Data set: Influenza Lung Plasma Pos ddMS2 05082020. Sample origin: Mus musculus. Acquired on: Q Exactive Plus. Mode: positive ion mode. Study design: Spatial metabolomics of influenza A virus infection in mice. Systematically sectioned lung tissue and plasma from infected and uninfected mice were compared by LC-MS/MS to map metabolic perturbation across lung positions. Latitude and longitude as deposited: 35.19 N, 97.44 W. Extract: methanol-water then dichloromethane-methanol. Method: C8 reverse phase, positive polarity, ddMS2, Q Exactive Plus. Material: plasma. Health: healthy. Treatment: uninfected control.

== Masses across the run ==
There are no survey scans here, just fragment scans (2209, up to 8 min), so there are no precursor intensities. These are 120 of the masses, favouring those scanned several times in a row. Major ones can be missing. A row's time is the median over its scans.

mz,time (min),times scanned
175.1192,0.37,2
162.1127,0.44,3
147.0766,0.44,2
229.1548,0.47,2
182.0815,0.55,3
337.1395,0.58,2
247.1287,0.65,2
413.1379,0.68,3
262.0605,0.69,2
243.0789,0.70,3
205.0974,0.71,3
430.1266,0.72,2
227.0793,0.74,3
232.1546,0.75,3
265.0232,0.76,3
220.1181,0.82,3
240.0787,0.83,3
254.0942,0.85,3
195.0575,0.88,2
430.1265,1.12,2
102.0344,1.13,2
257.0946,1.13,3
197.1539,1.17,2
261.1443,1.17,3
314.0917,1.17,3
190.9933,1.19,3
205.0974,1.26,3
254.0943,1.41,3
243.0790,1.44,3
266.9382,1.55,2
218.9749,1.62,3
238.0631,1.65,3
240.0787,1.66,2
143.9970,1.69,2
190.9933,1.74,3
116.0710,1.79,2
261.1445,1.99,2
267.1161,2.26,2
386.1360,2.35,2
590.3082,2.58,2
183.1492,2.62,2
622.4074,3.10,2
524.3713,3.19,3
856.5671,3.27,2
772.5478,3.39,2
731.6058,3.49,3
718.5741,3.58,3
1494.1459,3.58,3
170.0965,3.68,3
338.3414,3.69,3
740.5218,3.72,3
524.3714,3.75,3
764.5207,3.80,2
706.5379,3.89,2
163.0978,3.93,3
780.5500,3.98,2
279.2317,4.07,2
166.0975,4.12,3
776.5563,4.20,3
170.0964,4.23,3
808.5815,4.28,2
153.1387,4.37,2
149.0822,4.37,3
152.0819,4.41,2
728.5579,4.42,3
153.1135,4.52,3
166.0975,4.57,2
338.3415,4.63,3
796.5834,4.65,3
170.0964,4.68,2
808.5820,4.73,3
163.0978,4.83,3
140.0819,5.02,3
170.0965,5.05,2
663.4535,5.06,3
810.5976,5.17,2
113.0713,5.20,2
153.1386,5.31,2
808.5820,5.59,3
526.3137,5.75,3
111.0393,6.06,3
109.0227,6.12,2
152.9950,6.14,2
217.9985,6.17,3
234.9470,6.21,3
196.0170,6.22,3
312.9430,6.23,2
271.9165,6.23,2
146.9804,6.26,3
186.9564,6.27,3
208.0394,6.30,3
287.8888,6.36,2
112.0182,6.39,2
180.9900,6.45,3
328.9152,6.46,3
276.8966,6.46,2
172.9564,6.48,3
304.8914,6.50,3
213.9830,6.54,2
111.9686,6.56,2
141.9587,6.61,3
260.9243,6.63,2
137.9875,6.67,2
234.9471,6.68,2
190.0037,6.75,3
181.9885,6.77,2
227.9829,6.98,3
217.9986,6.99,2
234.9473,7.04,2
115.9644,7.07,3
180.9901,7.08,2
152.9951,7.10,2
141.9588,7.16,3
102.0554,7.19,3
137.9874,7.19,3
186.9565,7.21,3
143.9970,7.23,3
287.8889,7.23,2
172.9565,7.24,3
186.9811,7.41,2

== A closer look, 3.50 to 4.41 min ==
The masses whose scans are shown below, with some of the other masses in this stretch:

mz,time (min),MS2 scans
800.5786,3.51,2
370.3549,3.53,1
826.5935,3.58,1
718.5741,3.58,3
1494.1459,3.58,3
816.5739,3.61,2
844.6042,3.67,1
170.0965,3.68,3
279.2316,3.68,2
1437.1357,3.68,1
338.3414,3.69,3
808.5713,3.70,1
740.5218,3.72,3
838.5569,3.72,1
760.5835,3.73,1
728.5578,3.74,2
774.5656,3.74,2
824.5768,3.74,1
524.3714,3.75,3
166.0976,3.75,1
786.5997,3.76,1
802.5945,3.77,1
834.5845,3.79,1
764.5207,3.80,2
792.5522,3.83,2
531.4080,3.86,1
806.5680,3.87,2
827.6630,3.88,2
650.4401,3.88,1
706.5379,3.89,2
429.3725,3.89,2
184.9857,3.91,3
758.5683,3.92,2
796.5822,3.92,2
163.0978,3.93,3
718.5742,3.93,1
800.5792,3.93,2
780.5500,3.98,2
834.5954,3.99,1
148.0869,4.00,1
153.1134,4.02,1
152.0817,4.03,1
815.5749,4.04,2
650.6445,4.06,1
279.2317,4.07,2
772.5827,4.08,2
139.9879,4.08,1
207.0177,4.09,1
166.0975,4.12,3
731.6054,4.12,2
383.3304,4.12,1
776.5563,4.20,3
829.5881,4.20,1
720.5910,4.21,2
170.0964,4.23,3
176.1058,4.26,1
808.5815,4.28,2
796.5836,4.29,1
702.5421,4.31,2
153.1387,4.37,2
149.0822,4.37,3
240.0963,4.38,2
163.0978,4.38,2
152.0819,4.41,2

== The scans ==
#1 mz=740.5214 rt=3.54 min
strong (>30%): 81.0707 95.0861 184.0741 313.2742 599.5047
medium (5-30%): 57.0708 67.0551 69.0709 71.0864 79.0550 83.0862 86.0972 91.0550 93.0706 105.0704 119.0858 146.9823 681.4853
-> Fragments: 599.5047 C39H67O4+, 313.2742 C19H37O3+, 184.0741 C5H15NO4P+. Ion formula C41H75NO8P+; adduct and structure open. Likely class: Glycerophospholipids.

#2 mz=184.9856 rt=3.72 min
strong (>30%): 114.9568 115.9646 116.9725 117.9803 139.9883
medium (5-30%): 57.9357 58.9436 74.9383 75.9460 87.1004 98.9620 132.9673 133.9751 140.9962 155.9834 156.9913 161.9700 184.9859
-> Reads as inorganic or metal-containing ion.

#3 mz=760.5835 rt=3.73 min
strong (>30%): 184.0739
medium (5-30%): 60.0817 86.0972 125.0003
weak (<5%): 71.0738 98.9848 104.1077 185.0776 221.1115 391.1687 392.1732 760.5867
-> Assigned product ions: 184.0739 C5H15NO4P+, 125.0003 C2H6O4P+, 86.0972 C5H12N+. Fragments are those of a phosphatidylcholine. Mass fits PC 34:1, C42H82NO8P, as [M+H]+. Only the total of carbons and double bonds is known.

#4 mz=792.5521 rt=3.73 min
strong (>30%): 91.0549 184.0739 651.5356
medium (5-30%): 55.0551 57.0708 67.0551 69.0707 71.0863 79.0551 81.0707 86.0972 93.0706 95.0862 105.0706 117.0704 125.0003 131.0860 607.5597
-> Neutral losses: C2H8NO4P to 651.5356. Assigned product ions: 184.0739 C5H15NO4P+, 91.0549 C7H7+, 67.0551 C5H7+. Ion formula probably C45H79NO8P+. Likely class: Glycerophospholipids.

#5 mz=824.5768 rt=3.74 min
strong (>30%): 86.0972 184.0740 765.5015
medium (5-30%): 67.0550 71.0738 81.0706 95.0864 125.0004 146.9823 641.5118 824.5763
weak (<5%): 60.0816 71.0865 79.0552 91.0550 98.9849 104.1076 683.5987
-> Tentatively the lipid PC 38:5;O (C46H82NO9P, [M+H]+). This scan alone may not settle the call.

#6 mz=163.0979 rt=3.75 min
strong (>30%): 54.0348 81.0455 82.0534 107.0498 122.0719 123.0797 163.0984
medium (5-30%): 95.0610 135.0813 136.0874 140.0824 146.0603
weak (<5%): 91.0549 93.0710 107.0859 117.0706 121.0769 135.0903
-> Peaks explained: 136.0874 C7H10N3+, 122.0719 C6H8N3+, 81.0455 C4H5N2+, 54.0348 C3H4N+. Ion formula C8H11N4+; adduct and structure open.

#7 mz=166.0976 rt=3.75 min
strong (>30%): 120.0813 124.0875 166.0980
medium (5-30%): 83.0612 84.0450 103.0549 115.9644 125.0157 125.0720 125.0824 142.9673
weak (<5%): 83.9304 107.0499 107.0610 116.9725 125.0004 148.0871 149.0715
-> Assigned ions: 125.0720 C6H9N2O+, 124.0875 C6H10N3+, 84.0450 C4H6NO+, 83.0612 C4H7N2+. Ion C8H12N3O+, likely [M+H]+ of C8H11N3O; structure open.
Structure candidates for C8H11N3O [M+H]+, most likely first:
- N-(4,6-dimethylpyrimidin-2-yl)acetamide, CC(=O)Nc1nc(C)cc(C)n1 0.10
- other 0.90

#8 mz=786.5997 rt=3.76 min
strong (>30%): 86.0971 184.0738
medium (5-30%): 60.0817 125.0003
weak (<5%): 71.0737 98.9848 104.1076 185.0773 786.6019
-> Peaks explained: 184.0738 C5H15NO4P+, 125.0003 C2H6O4P+, 86.0971 C5H12N+, 60.0817 C3H10N+. Lipid: PC 36:2 (C44H84NO8P, [M+H]+).

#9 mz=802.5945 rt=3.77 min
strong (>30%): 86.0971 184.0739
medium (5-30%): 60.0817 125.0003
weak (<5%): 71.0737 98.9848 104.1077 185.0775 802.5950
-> Assigned product ions: 184.0739 C5H15NO4P+, 125.0003 C2H6O4P+, 86.0971 C5H12N+. Lipid PC 36:2;O (C44H84NO9P, [M+H]+); chains and positions are not fixed.

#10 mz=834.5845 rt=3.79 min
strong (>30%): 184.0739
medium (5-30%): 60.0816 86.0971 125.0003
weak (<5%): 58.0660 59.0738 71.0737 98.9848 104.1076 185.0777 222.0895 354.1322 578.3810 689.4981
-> Tentatively the lipid PC 36:2;O3 (C44H84NO11P, [M+H]+).

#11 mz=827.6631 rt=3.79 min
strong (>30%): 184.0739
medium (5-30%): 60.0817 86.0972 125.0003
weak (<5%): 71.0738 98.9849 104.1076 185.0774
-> Fragments with one fitting formula: 86.0972 C5H12N+, 60.0817 C3H10N+.

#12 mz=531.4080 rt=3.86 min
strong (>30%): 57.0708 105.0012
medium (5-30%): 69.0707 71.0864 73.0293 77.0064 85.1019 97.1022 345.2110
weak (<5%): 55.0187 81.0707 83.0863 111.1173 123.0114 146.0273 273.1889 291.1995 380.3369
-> Fragment formulas: 105.0012 C3H5O2S+, 71.0864 C5H11+, 57.0708 C4H9+. Likely CCCCCCCCCCCCOC(=O)CCSCCC(=O)OCCCCCCC(O)CCCCC or a close isomer (C30H58O5S, [M+H]+). Likely class: Carboxylic acids and derivatives.

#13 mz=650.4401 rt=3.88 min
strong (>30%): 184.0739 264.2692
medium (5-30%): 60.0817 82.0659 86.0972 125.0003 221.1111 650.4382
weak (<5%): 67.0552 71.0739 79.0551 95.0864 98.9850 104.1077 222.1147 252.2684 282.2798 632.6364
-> Fragments: 264.2692 C18H34N+, 184.0739 C5H15NO4P+, 86.0972 C5H12N+. Tentatively the lipid PC 25:1;O (C33H65NO9P, [M]+).

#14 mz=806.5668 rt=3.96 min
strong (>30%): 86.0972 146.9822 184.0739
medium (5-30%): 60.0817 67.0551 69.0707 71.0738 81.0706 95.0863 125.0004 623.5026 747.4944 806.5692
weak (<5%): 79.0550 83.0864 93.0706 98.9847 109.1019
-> Peaks explained: 184.0739 C5H15NO4P+, 125.0004 C2H6O4P+, 86.0972 C5H12N+. Likely the lipid PC 38:6 (C46H80NO8P, [M+H]+).

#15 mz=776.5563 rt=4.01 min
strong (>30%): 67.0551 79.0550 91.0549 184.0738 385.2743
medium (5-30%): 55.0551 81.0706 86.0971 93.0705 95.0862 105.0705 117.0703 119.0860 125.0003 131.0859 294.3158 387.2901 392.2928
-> Assigned product ions: 184.0738 C5H15NO4P+, 91.0549 C7H7+, 67.0551 C5H7+. Ion formula probably C45H79NO7P+. Likely class: Glycerophospholipids.

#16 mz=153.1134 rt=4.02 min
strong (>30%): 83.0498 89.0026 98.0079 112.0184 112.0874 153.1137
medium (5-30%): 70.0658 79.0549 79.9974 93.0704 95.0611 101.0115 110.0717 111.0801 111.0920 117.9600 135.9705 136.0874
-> Fragment formulas: 112.0874 C5H10N3+, 111.0920 C6H11N2+, 110.0717 C5H8N3+. Ion formula probably C7H13N4+.

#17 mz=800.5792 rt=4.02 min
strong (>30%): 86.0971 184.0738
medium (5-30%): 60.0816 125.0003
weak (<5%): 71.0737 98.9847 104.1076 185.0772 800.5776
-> Fragments: 184.0738 C5H15NO4P+, 125.0003 C2H6O4P+, 86.0971 C5H12N+, 60.0816 C3H10N+. Ion formula probably C44H83NO9P+. Likely class: Glycerophospholipids.

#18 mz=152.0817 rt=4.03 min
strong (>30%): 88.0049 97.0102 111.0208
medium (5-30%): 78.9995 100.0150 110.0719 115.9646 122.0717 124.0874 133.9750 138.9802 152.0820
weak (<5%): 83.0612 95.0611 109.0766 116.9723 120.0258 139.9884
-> Neutral losses: C2H2O to 110.0719. Ion formula probably C7H10N3O+. This spectrum alone may not be enough to confirm it. Much of the strong signal is not assigned to this ion.

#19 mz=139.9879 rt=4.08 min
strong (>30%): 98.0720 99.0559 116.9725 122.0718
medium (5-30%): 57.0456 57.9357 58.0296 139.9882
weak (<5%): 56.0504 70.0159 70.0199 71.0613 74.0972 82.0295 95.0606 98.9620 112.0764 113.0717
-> Not annotated.

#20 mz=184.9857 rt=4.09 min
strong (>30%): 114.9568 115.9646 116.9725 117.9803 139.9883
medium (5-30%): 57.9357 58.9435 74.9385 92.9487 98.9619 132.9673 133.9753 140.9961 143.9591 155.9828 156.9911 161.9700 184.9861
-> Reads as inorganic or metal-containing ion.

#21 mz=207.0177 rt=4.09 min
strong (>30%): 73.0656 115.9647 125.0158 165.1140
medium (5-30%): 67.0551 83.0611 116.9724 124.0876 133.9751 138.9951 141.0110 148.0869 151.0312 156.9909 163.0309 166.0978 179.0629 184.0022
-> Fragments with one fitting formula: 83.0611 C4H7N2+.

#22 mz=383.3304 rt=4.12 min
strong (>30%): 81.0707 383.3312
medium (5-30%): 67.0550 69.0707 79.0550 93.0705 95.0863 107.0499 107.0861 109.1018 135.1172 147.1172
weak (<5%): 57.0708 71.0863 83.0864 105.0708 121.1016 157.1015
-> Assigned ions: 95.0863 C7H11+, 81.0707 C6H9+. Tentatively 3,5-cholestadien-7-one, CC(C)CCCC(C)C1CCC2C3C(=O)C=C4C=CCCC4(C)C3CCC12C or a related isomer (C27H42O, [M+H]+). Likely class: Steroids and steroid derivatives.
Structure candidates for C27H42O [M+H]+, most likely first:
- 3,5-cholestadien-7-one, CC(C)CCCC(C)C1CCC2C3C(=O)C=C4C=CCCC4(C)C3CCC12C 0.23
- CC(C)CCCC(C)C1CCC2C3=CC=C4CC(=O)CCC4(C)C3CCC21C 0.20
- CC(C)CCCC(C)C1CCC2C3=CC(=O)C4CC=CCC4(C)C3CCC21C 0.06
- other 0.51

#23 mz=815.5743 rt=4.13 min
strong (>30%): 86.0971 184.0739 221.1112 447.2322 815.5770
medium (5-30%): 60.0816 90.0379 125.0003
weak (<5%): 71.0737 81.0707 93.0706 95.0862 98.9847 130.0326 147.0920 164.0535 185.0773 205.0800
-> Fragments with one fitting formula: 86.0971 C5H12N+, 60.0816 C3H10N+.

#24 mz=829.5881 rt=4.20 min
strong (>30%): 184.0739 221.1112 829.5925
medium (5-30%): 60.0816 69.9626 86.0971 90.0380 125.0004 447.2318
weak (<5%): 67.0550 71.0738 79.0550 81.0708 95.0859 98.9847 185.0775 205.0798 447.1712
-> Fragments with one fitting formula: 86.0971 C5H12N+, 60.0816 C3H10N+.

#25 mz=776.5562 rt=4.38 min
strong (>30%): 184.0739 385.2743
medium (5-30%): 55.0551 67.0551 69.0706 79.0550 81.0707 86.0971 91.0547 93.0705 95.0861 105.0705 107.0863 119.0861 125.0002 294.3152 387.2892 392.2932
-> Fragment formulas: 392.2932 C20H43NO4P+, 184.0739 C5H15NO4P+, 91.0547 C7H7+, 86.0971 C5H12N+, 79.0550 C6H7+, 67.0551 C5H7+. Ion formula probably C45H79NO7P+. Likely class: Glycerophospholipids.

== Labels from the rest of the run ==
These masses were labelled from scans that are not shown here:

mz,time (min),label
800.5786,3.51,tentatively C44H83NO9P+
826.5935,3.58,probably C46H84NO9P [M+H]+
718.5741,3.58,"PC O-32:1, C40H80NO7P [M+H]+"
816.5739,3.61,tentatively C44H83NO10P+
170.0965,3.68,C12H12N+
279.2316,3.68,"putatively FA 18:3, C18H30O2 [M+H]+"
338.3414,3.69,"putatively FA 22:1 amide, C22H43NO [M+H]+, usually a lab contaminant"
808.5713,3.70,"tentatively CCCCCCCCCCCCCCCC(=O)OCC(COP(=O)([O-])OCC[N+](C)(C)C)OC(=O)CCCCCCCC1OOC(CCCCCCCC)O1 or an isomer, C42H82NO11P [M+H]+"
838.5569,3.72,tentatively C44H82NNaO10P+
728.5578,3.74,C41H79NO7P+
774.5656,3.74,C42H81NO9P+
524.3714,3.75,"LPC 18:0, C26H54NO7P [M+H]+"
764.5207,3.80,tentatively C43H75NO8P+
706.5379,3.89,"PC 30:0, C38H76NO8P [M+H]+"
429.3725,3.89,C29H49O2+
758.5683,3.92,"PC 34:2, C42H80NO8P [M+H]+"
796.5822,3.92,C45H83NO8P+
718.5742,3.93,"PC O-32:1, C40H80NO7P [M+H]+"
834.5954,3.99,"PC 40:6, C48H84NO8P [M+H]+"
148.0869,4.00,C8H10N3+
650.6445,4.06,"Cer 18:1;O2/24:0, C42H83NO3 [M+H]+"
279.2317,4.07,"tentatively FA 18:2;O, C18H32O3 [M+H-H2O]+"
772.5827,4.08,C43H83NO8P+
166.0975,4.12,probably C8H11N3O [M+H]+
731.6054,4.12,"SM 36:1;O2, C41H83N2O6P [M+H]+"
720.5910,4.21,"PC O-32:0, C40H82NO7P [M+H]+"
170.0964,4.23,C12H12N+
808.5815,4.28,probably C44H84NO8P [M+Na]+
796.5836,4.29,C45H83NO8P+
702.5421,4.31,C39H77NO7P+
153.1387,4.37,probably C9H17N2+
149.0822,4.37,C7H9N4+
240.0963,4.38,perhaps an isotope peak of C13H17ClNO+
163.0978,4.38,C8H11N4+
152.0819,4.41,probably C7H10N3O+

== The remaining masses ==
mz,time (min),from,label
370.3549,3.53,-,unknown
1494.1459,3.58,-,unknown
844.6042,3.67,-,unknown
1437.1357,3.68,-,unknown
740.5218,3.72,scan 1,C41H75NO8P+
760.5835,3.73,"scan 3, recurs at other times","PC 34:1, C42H82NO8P [M+H]+ (perhaps background, or a peak's tail)"
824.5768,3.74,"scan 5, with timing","tentatively PC 38:5;O, C46H82NO9P [M+H]+, though it may just be [M+Na]+ of the molecule that gives 802.5945 (PC 36:2;O)"
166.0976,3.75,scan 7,probably C8H11N3O [M+H]+
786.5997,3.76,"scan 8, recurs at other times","PC 36:2, C44H84NO8P [M+H]+ (perhaps background, or a peak's tail)"
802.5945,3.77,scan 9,"PC 36:2;O, C44H84NO9P [M+H]+"
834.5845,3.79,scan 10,"tentatively PC 36:2;O3, C44H84NO11P [M+H]+"
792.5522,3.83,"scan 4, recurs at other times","tentatively C45H79NO8P+ (perhaps background, or a peak's tail)"
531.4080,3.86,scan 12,"likely CCCCCCCCCCCCOC(=O)CCSCCC(=O)OCCCCCCC(O)CCCCC or an isomer, C30H58O5S [M+H]+, usually a lab contaminant"
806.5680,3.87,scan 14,"likely PC 38:6, C46H80NO8P [M+H]+"
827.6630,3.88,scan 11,unknown
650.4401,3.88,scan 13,"tentatively PC 25:1;O, C33H65NO9P [M]+"
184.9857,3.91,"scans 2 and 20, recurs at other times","probably an inorganic or metal-containing ion (perhaps background, or a peak's tail)"
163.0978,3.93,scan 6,C8H11N4+
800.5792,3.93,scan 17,tentatively C44H83NO9P+
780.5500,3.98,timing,probably [M+Na]+ of the molecule that gives 758.5683 (PC 34:2)
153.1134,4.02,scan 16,tentatively C7H13N4+
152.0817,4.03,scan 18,tentatively C7H10N3O+ (the spectrum may be mixed)
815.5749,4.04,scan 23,unknown
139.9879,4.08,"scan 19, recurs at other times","unknown (perhaps background, or a peak's tail)"
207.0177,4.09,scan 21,unknown
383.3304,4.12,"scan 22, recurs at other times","tentatively 3,5-cholestadien-7-one or an isomer, C27H42O [M+H]+ (perhaps background, or a peak's tail)"
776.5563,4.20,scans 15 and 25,tentatively C45H79NO7P+
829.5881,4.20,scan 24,unknown
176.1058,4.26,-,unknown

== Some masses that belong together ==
- At 3.92 min, 2 masses probably come from one molecule, PC 34:2 (C42H80NO8P): 758.5683 [M+H]+ and 780.5500 [M+Na]+.